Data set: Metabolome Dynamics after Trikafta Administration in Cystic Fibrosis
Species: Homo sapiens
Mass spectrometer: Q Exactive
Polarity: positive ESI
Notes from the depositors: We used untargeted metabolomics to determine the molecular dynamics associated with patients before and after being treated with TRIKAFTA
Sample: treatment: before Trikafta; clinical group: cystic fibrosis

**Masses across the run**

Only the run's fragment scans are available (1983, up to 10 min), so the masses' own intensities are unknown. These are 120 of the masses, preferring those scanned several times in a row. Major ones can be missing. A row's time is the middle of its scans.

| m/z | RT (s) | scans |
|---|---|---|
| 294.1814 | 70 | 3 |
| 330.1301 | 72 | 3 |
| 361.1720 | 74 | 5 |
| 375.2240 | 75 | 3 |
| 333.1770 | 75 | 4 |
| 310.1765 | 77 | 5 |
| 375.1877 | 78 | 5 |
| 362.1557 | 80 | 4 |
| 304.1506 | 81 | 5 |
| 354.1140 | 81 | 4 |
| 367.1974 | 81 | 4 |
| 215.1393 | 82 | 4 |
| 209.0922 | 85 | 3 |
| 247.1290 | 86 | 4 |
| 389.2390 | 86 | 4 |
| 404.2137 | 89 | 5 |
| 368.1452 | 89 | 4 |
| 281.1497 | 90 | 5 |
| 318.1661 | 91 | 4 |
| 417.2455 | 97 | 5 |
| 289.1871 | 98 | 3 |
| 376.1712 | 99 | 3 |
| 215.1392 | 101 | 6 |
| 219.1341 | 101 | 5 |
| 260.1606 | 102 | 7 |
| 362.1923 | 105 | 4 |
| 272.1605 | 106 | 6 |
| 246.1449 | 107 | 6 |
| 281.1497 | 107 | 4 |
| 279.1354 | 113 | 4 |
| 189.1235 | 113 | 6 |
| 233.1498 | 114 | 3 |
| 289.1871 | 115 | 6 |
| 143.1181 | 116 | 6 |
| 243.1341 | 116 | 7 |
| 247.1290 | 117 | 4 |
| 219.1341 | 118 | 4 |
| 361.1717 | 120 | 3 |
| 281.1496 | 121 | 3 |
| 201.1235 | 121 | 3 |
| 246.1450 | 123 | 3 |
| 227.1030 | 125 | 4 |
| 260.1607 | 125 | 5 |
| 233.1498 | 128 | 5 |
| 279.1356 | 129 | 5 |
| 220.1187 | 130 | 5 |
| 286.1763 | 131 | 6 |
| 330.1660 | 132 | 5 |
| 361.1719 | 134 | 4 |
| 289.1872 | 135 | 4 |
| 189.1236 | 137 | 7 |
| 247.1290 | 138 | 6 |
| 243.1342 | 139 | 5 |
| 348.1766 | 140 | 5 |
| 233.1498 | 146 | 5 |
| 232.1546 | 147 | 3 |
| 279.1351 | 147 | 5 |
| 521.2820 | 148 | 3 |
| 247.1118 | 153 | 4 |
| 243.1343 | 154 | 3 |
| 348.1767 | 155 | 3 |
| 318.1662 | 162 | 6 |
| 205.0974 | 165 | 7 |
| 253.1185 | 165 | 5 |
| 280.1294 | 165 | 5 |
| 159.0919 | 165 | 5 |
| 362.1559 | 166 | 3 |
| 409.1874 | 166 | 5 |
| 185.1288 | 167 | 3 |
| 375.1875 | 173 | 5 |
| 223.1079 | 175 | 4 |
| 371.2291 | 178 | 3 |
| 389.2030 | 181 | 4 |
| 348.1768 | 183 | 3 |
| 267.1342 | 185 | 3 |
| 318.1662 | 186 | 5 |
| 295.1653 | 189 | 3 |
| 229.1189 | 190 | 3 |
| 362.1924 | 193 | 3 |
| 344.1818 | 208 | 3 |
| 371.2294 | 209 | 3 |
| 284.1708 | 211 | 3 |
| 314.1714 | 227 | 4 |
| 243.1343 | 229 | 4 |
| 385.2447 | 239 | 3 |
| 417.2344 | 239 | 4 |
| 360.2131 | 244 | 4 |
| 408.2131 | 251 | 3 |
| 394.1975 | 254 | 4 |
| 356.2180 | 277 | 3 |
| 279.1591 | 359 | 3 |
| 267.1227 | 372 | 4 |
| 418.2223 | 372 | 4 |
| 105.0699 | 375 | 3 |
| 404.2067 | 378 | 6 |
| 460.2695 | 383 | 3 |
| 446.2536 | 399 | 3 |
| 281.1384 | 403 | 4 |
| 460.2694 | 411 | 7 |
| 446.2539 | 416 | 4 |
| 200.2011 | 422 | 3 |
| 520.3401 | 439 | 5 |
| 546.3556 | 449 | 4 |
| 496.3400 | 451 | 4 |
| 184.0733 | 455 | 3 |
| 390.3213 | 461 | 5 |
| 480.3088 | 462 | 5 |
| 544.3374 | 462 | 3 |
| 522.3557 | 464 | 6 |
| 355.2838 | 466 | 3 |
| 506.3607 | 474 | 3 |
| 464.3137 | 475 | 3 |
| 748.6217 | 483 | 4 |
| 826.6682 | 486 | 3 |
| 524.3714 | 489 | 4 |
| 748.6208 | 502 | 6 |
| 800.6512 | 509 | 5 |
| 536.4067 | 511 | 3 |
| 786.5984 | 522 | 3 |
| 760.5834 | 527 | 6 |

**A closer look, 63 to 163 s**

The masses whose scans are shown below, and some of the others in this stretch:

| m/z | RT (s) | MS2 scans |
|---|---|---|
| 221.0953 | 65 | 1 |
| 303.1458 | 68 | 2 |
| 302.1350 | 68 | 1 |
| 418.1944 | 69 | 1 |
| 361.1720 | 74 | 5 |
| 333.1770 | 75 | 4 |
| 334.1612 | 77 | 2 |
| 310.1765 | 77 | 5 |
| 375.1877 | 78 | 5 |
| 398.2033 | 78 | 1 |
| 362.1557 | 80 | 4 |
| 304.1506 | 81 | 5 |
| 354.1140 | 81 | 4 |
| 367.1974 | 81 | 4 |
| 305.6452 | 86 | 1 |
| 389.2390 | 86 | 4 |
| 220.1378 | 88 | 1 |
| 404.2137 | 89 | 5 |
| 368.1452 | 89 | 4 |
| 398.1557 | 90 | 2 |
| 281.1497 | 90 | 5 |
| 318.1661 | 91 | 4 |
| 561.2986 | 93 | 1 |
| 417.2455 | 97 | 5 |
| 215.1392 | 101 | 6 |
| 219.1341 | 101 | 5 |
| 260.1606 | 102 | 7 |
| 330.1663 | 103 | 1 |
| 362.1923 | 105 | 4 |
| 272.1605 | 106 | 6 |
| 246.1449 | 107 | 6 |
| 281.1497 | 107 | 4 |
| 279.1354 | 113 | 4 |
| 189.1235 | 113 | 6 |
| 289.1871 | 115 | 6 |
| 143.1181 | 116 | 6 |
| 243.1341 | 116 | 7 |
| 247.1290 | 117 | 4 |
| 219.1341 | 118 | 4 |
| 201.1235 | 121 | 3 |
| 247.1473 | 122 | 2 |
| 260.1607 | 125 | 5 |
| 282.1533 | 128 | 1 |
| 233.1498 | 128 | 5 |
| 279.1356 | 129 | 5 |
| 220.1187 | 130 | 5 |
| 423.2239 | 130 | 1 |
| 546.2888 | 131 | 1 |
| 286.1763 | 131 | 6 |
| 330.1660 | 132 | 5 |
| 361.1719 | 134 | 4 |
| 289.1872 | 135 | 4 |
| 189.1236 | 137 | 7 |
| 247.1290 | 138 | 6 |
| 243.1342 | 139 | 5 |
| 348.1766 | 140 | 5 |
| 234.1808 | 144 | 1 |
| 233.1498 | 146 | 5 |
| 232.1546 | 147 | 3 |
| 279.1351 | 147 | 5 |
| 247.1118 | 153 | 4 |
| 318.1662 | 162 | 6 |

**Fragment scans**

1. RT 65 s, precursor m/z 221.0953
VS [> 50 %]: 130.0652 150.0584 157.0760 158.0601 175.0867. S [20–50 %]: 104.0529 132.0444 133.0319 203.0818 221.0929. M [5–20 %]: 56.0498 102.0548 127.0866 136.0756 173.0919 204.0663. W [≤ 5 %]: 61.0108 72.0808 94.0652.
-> Ion formula C8H17N2O3S+; adduct and structure open. This scan alone may not settle the call.

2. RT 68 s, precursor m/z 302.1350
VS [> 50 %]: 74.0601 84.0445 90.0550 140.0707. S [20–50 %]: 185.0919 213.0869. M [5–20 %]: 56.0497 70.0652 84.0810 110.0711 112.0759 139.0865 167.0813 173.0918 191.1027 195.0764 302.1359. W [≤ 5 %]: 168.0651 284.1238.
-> Ion formula C12H20N3O6+; adduct and structure open.
Peaks: m/z 302.1359 precursor; m/z 284.1238 C12H18N3O5+ (H2O lost); m/z 213.0869 C9H13N2O4+ (C3H7NO2 lost); m/z 195.0764 C9H11N2O3+; m/z 191.1027 C7H15N2O4+; m/z 185.0919 C8H13N2O3+; m/z 173.0918 C7H13N2O3+; m/z 168.0651 C8H10NO3+; m/z 167.0813 C8H11N2O2+; m/z 140.0707 C7H10NO2+; m/z 139.0865 C7H11N2O+; m/z 112.0759 C6H10NO+; m/z 110.0711 C5H8N3+; m/z 90.0550 C3H8NO2+; m/z 84.0810 C5H10N+; m/z 84.0445 C4H6NO+; m/z 74.0601 C3H8NO+; m/z 70.0652 C4H8N+; m/z 56.0497 C3H6N+
Possible structures (probability): Glu-Thr-Ala, CC(NC(=O)C(NC(=O)C(N)CCC(=O)O)C(C)O)C(=O)O as [M+H-H2O]+ (18%); CC(NC(=O)C(NC(=O)C1CCC(=O)N1)C(C)O)C(=O)O as [M+H]+ (in silico) (3%); something else (79%)

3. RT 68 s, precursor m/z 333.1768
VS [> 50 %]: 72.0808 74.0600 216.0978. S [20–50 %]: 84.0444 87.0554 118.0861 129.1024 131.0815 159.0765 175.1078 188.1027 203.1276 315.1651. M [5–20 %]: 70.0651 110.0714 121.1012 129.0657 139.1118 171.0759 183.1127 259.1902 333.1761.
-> Likely formula C13H24N4O6 ([M+H]+, ion C13H25N4O6+). Class: Polypeptides.
Peaks: m/z 333.1761 precursor; m/z 315.1651 C13H23N4O5+ (H2O lost); m/z 216.0978 C8H14N3O4+; m/z 203.1276 C10H19O4+; m/z 188.1027 C7H14N3O3+; m/z 183.1127 C9H15N2O2+; m/z 175.1078 C7H15N2O3+; m/z 171.0759 C7H11N2O3+; m/z 159.0765 C6H11N2O3+; m/z 139.1118 C9H15O+; m/z 131.0815 C5H11N2O2+; m/z 129.1024 C6H13N2O+; m/z 129.0657 C5H9N2O2+; m/z 121.1012 C9H13+; m/z 118.0861 C5H12NO2+; m/z 110.0714 C5H8N3+; m/z 87.0554 C3H7N2O+; m/z 84.0444 C4H6NO+; m/z 74.0600 C3H8NO+; m/z 72.0808 C4H10N+; m/z 70.0651 C4H8N+
Possible structures for C13H24N4O6 [M+H]+ (probability): CC(C)C(NC(=O)CNC(=O)CNC(=O)C(N)C(C)O)C(=O)O (in silico) (23%); something else (77%)

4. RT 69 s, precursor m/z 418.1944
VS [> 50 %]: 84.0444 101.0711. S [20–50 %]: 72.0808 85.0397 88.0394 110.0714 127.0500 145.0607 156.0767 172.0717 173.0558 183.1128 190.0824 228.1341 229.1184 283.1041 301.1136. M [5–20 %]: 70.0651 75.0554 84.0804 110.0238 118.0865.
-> Likely formula C16H27N5O8 ([M+H]+, ion C16H28N5O8+).
Peaks: m/z 301.1136 C11H17N4O6+; m/z 283.1041 C11H15N4O5+; m/z 229.1184 C10H17N2O4+; m/z 228.1341 C10H18N3O3+; m/z 190.0824 C6H12N3O4+; m/z 183.1128 C9H15N2O2+; m/z 173.0558 C6H9N2O4+; m/z 172.0717 C6H10N3O3+; m/z 156.0767 C6H10N3O2+; m/z 145.0607 C5H9N2O3+; m/z 127.0500 C5H7N2O2+; m/z 118.0865 C5H12NO2+; m/z 110.0714 C5H8N3+; m/z 110.0238 C5H4NO2+; m/z 101.0711 C4H9N2O+; m/z 88.0394 C3H6NO2+; m/z 85.0397 C3H5N2O+; m/z 84.0804 C5H10N+; m/z 84.0444 C4H6NO+; m/z 75.0554 C2H7N2O+; m/z 72.0808 C4H10N+; m/z 70.0651 C4H8N+
Possible structures for C16H27N5O8 [M+H]+ (probability): CC(C)C(NC(=O)C(CCC(N)=O)NC(=O)CNC(=O)C(N)CC(=O)O)C(=O)O (in silico) (20%); something else (80%)

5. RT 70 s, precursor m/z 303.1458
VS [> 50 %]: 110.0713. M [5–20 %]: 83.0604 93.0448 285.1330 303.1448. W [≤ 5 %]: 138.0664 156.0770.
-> [M+H]+ of C15H18N4O3; a weak lead is Histidinyl-Phenylalanine, NC(Cc1cnc[nH]1)C(=O)NC(Cc1ccccc1)C(=O)O or something close to it. Class: Carboxylic acids and derivatives.
Peaks: m/z 303.1448 precursor; m/z 156.0770 C6H10N3O2+; m/z 138.0664 C6H8N3O+; m/z 110.0713 C5H8N3+; m/z 93.0448 C5H5N2+; m/z 83.0604 C4H7N2+
Possible structures for C15H18N4O3 [M+H]+ (probability): Histidinyl-Phenylalanine, NC(Cc1cnc[nH]1)C(=O)NC(Cc1ccccc1)C(=O)O (34%); Phe-his, NC(Cc1ccccc1)C(=O)NC(Cc1cnc[nH]1)C(=O)O (5%); something else (61%)

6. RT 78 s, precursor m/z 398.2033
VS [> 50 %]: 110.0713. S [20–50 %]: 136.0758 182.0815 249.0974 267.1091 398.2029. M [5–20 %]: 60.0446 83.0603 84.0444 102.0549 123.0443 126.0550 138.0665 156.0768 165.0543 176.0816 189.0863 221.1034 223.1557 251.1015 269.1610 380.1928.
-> Likely formula C17H27N5O6 ([M+H]+, ion C17H28N5O6+). Class: Polypeptides.
Peaks: m/z 398.2029 precursor; m/z 380.1928 C17H26N5O5+ (H2O lost); m/z 269.1610 C12H21N4O3+; m/z 267.1091 C11H15N4O4+; m/z 249.0974 C11H13N4O3+; m/z 223.1557 C11H19N4O+; m/z 221.1034 C10H13N4O2+; m/z 189.0863 C7H13N2O4+; m/z 182.0815 C9H12NO3+; m/z 176.0816 C9H10N3O+; m/z 165.0543 C9H9O3+; m/z 156.0768 C6H10N3O2+; m/z 138.0665 C6H8N3O+; m/z 136.0758 C8H10NO+; m/z 126.0550 C6H8NO2+; m/z 123.0443 C7H7O2+; m/z 110.0713 C5H8N3+; m/z 102.0549 C4H8NO2+; m/z 84.0444 C4H6NO+; m/z 83.0603 C4H7N2+; m/z 60.0446 C2H6NO+
Possible structures for C17H27N5O6 [M+H]+ (probability): CCC(C)C(NC(=O)C(CCC(=O)O)NC(=O)C(N)Cc1cnc[nH]1)C(=O)O (8%); CC(C)CC(NC(=O)C(CCC(=O)O)NC(=O)C(N)Cc1cnc[nH]1)C(=O)O (6%); something else (86%)

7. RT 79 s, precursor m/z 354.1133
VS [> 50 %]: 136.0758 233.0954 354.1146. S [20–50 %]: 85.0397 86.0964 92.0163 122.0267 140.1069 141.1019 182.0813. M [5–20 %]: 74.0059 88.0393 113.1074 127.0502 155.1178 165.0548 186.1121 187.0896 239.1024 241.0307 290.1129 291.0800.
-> Fragments with one fitting formula: 155.1178 C8H15N2O+, 140.1069 C8H14NO+, 136.0758 C8H10NO+, 127.0502 C5H7N2O2+, 113.1074 C6H13N2+, 88.0393 C3H6NO2+, 86.0964 C5H12N+, 85.0397 C3H5N2O+. Often a marker: 136.0758 (tyrosine immonium), 86.0964 (leucine or isoleucine immonium); isomers are possible.

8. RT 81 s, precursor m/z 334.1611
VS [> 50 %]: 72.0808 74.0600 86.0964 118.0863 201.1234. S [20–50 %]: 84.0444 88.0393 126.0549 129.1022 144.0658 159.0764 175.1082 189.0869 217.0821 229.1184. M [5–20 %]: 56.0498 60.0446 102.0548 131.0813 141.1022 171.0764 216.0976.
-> Likely formula C13H23N3O7 ([M+H]+, ion C13H24N3O7+). This scan alone may not settle the call.
Peaks: m/z 229.1184 C10H17N2O4+; m/z 217.0821 C8H13N2O5+; m/z 216.0976 C8H14N3O4+; m/z 201.1234 C9H17N2O3+; m/z 189.0869 C7H13N2O4+; m/z 175.1082 C7H15N2O3+; m/z 171.0764 C7H11N2O3+; m/z 159.0764 C6H11N2O3+; m/z 144.0658 C6H10NO3+; m/z 141.1022 C7H13N2O+; m/z 131.0813 C5H11N2O2+; m/z 129.1022 C6H13N2O+; m/z 126.0549 C6H8NO2+; m/z 118.0863 C5H12NO2+; m/z 102.0548 C4H8NO2+; m/z 88.0393 C3H6NO2+; m/z 86.0964 C5H12N+; m/z 84.0444 C4H6NO+; m/z 74.0600 C3H8NO+; m/z 72.0808 C4H10N+; m/z 60.0446 C2H6NO+; m/z 56.0498 C3H6N+
Possible structures for C13H23N3O7 [M+H]+ (probability): Ser-Glu-Val, CC(C)C(NC(=O)C(CCC(=O)O)NC(=O)C(N)CO)C(=O)O (10%); Glu-Val-Ser, CC(C)C(NC(=O)C(N)CCC(=O)O)C(=O)NC(CO)C(=O)O (3%); something else (87%)

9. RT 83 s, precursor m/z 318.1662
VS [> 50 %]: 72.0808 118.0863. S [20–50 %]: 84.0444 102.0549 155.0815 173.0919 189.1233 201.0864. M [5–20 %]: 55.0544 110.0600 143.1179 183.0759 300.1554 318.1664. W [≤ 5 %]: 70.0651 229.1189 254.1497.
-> [M+H]+ of C13H23N3O6; a weak lead is Glu-Ala-Val, CC(NC(=O)C(N)CCC(=O)O)C(=O)NC(C(=O)O)C(C)C or something close to it.
Peaks: m/z 318.1664 precursor; m/z 300.1554 C13H22N3O5+ (H2O lost); m/z 254.1497 C12H20N3O3+ (CH2O2 + H2O lost); m/z 229.1189 C10H17N2O4+ (C3H7NO2 lost); m/z 201.0864 C8H13N2O4+; m/z 189.1233 C8H17N2O3+; m/z 183.0759 C8H11N2O3+; m/z 173.0919 C7H13N2O3+; m/z 155.0815 C7H11N2O2+; m/z 143.1179 C7H15N2O+; m/z 118.0863 C5H12NO2+; m/z 110.0600 C6H8NO+; m/z 102.0549 C4H8NO2+; m/z 84.0444 C4H6NO+; m/z 72.0808 C4H10N+; m/z 70.0651 C4H8N+; m/z 55.0544 C4H7+

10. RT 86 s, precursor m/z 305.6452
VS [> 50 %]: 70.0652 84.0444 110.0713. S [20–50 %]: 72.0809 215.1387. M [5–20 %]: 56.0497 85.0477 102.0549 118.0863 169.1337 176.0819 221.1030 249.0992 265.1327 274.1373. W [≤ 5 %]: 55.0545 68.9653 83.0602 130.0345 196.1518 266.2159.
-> Fragments with one fitting formula: 102.0549 C4H8NO2+, 84.0444 C4H6NO+, 72.0809 C4H10N+, 70.0652 C4H8N+, 56.0497 C3H6N+. Often a marker: 84.0444 (glutamate or glutamine fragment), 70.0652 (proline immonium); isomers are possible.

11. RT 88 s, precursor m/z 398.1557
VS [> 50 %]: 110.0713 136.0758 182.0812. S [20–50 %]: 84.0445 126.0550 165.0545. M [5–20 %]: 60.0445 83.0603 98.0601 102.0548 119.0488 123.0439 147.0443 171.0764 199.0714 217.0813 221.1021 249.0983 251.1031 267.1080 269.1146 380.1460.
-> [M+H]+ of C17H23N3O8; a weak lead is Glu-Ser-Tyr, NC(CCC(=O)O)C(=O)NC(CO)C(=O)NC(Cc1ccc(O)cc1)C(=O)O or something close to it.
Peaks: m/z 380.1460 C17H22N3O7+ (H2O lost); m/z 267.1080 C10H19O8+; m/z 251.1031 C12H15N2O4+; m/z 221.1021 C9H17O6+; m/z 217.0813 C8H13N2O5+; m/z 199.0714 C8H11N2O4+; m/z 182.0812 C9H12NO3+; m/z 171.0764 C7H11N2O3+; m/z 165.0545 C9H9O3+; m/z 147.0443 C9H7O2+; m/z 136.0758 C8H10NO+; m/z 126.0550 C6H8NO2+; m/z 123.0439 C7H7O2+; m/z 119.0488 C8H7O+; m/z 110.0713 C5H8N3+; m/z 102.0548 C4H8NO2+; m/z 98.0601 C5H8NO+; m/z 84.0445 C4H6NO+; m/z 83.0603 C4H7N2+; m/z 60.0445 C2H6NO+

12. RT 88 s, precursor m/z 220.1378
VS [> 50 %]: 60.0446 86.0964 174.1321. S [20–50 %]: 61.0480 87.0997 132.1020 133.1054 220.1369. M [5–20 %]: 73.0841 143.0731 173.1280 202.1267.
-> [M+H]+ of C9H18N2O4; a weak lead is Serylleucine, CC(C)CC(NC(=O)C(N)CO)C(=O)O or something close to it. Class: Carboxylic acids and derivatives. What was isolated is the M+1 isotope of that ion.

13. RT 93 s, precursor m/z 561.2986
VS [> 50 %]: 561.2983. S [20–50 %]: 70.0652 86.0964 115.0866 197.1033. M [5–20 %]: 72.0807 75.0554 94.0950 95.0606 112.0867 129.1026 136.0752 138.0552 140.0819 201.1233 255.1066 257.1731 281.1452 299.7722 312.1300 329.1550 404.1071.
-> Fragments with one fitting formula: 140.0819 C6H10N3O+, 138.0552 C7H8NO2+, 129.1026 C6H13N2O+, 115.0866 C5H11N2O+, 112.0867 C5H10N3+, 95.0606 C5H7N2+, 86.0964 C5H12N+, 75.0554 C2H7N2O+, 72.0807 C4H10N+, 70.0652 C4H8N+. Often a marker: 86.0964 (leucine or isoleucine immonium), 70.0652 (proline immonium); isomers are possible.

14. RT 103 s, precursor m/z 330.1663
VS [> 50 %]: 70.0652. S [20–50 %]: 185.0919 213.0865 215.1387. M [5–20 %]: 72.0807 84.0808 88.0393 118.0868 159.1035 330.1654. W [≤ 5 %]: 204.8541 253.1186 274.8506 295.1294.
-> [M+H]+ of C14H23N3O6; a weak lead is Asp-Pro-Val, CC(C)C(NC(=O)C1CCCN1C(=O)C(N)CC(=O)O)C(=O)O or something close to it. Class: Carboxylic acids and derivatives.
Peaks: m/z 330.1654 precursor; m/z 295.1294 C14H19N2O5+ (H2O + NH3 lost); m/z 253.1186 C12H17N2O4+ (C2H7NO2 lost); m/z 215.1387 C10H19N2O3+; m/z 213.0865 C9H13N2O4+; m/z 185.0919 C8H13N2O3+; m/z 118.0868 C5H12NO2+; m/z 88.0393 C3H6NO2+; m/z 84.0808 C5H10N+; m/z 72.0807 C4H10N+; m/z 70.0652 C4H8N+

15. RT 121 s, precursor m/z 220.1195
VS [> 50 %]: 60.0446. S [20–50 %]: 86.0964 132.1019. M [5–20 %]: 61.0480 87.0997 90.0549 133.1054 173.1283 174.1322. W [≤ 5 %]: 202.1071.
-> Fragments with one fitting formula: 132.1019 C6H14NO2+, 90.0549 C3H8NO2+, 86.0964 C5H12N+, 60.0446 C2H6NO+. Often a marker: 86.0964 (leucine or isoleucine immonium); isomers are possible.

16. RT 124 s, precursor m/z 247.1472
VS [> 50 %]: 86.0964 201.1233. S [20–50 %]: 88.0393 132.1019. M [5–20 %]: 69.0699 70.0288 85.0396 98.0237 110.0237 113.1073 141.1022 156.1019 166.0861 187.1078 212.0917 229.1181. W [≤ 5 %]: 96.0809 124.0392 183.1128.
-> Ion formula probably C10H20N3O4+. What was isolated is the M+1 isotope of that ion.

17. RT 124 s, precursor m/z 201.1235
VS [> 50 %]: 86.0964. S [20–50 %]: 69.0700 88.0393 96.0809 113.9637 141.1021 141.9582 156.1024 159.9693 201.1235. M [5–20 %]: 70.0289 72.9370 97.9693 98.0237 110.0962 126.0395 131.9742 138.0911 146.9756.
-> Ion formula probably C9H17N2O3+.
Peaks: m/z 201.1235 precursor; m/z 156.1024 C8H14NO2+ (CH3NO lost); m/z 141.1021 C7H13N2O+ (C2H4O2 lost); m/z 138.0911 C8H12NO+ (CH5NO2 lost); m/z 110.0962 C7H12N+ (C2H5NO3 lost); m/z 98.0237 C4H4NO2+; m/z 96.0809 C6H10N+; m/z 88.0393 C3H6NO2+; m/z 86.0964 C5H12N+; m/z 70.0289 C3H4NO+; m/z 69.0700 C5H9+

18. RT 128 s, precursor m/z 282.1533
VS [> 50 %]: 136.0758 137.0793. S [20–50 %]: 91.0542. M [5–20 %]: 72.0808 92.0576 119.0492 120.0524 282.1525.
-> [M+H]+ of C14H20N2O4: Tyrosyl-Valine, CC(C)C(NC(=O)C(N)Cc1ccc(O)cc1)C(=O)O, or an isomer much like it. Class: Carboxylic acids and derivatives. What was isolated is the M+1 isotope of that ion.

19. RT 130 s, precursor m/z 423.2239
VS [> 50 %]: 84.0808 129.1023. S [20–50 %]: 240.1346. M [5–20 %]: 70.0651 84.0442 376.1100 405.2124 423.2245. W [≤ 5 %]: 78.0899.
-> Likely Glu-Lys-Phe, NCCCCC(NC(=O)C(N)CCC(=O)O)C(=O)NC(Cc1ccccc1)C(=O)O or a close isomer (C20H30N4O6, [M+H]+). Class: Polypeptides.
Peaks: m/z 423.2245 precursor; m/z 405.2124 C20H29N4O5+ (H2O lost); m/z 240.1346 C11H18N3O3+; m/z 129.1023 C6H13N2O+; m/z 84.0808 C5H10N+; m/z 84.0442 C4H6NO+; m/z 70.0651 C4H8N+

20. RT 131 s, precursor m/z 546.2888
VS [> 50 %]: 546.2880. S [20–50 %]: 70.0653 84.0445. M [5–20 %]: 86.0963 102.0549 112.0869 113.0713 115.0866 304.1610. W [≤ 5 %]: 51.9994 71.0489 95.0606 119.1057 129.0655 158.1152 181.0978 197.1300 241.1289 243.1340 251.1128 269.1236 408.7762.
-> Fragments with one fitting formula: 129.0655 C5H9N2O2+, 115.0866 C5H11N2O+, 113.0713 C5H9N2O+, 112.0869 C5H10N3+, 102.0549 C4H8NO2+, 95.0606 C5H7N2+, 86.0963 C5H12N+, 84.0445 C4H6NO+, 71.0489 C4H7O+, 70.0653 C4H8N+. Often a marker: 86.0963 (leucine or isoleucine immonium), 84.0445 (glutamate or glutamine fragment), 70.0653 (proline immonium); isomers are possible.

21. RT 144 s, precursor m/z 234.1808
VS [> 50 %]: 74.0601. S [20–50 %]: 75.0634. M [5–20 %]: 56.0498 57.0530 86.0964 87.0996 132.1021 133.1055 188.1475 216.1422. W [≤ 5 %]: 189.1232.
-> Fragments with one fitting formula: 132.1021 C6H14NO2+, 86.0964 C5H12N+, 74.0601 C3H8NO+, 56.0498 C3H6N+. Often a marker: 86.0964 (leucine or isoleucine immonium); isomers are possible.

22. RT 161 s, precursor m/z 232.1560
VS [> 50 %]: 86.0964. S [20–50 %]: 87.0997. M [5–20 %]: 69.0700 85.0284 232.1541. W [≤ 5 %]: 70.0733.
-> Fragments with one fitting formula: 86.0964 C5H12N+, 85.0284 C4H5O2+, 69.0700 C5H9+. Often a marker: 86.0964 (leucine or isoleucine immonium); isomers are possible.

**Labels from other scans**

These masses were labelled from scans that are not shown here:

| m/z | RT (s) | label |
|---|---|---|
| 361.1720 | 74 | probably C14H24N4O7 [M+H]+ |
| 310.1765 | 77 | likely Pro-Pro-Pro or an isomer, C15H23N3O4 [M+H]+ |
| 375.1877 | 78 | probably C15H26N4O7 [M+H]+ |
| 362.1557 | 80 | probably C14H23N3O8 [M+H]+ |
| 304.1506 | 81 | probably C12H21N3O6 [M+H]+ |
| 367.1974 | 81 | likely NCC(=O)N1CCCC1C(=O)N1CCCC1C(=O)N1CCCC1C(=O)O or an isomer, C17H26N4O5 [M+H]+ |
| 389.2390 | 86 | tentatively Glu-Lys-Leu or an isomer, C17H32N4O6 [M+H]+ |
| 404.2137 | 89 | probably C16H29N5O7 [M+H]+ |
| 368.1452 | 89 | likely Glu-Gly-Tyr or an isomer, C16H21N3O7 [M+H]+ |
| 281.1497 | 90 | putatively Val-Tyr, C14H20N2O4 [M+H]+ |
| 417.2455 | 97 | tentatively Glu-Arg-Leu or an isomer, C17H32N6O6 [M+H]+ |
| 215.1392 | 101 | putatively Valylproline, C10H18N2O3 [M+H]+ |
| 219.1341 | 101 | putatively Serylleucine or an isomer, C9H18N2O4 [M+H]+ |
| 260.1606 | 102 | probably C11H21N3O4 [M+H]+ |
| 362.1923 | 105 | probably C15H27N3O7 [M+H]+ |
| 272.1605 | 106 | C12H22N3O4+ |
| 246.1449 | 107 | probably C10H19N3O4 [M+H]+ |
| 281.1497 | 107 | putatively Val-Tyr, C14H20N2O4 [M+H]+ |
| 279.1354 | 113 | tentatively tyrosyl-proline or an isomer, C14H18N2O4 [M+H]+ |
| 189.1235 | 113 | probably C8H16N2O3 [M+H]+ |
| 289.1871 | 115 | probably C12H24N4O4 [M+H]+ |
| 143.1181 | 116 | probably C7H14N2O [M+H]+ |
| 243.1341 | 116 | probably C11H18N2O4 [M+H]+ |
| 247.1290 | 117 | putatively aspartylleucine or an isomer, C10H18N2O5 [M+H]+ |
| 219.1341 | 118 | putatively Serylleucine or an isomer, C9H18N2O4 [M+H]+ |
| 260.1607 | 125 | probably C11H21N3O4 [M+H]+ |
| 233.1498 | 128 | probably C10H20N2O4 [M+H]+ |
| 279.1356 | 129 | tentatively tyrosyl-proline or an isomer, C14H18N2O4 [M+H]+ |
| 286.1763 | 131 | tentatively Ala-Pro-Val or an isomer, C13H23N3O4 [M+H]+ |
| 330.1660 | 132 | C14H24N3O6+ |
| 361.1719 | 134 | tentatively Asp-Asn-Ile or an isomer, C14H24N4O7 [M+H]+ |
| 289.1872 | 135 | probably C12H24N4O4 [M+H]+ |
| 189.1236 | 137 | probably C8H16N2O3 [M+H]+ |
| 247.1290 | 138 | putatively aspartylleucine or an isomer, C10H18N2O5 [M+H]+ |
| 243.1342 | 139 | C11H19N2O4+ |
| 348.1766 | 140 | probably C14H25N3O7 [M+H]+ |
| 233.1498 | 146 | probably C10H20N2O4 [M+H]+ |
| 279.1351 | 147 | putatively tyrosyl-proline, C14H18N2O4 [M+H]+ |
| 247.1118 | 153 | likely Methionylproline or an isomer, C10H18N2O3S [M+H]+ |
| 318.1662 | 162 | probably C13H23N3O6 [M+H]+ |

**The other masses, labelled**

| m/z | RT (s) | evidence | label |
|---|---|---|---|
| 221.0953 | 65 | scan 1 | probably C8H17N2O3S+ |
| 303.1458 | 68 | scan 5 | tentatively Histidinyl-Phenylalanine or an isomer, C15H18N4O3 [M+H]+ |
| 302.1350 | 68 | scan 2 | C12H20N3O6+ |
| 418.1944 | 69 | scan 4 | probably C16H27N5O8 [M+H]+ |
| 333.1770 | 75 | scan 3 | probably C13H24N4O6 [M+H]+ |
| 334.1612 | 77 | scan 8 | probably C13H23N3O7 [M+H]+ |
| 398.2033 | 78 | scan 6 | probably C17H27N5O6 [M+H]+ |
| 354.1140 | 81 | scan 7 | unknown |
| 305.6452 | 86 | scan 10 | unknown |
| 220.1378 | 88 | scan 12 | perhaps an isotope peak of C9H19N2O4+ |
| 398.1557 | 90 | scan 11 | tentatively Glu-Ser-Tyr or an isomer, C17H23N3O8 [M+H]+ |
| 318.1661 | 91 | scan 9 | tentatively Glu-Ala-Val or an isomer, C13H23N3O6 [M+H]+ |
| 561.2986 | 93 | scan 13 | unknown |
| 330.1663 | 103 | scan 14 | tentatively Asp-Pro-Val or an isomer, C14H23N3O6 [M+H]+ |
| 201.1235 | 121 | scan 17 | tentatively C9H17N2O3+ |
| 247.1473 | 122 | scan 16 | perhaps an isotope peak of C10H20N3O4+ |
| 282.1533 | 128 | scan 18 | perhaps an isotope peak of C14H21N2O4+ |
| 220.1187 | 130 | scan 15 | unknown |
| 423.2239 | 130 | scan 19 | likely Glu-Lys-Phe or an isomer, C20H30N4O6 [M+H]+ |
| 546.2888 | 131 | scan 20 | unknown |
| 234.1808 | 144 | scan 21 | unknown |
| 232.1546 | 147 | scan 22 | unknown |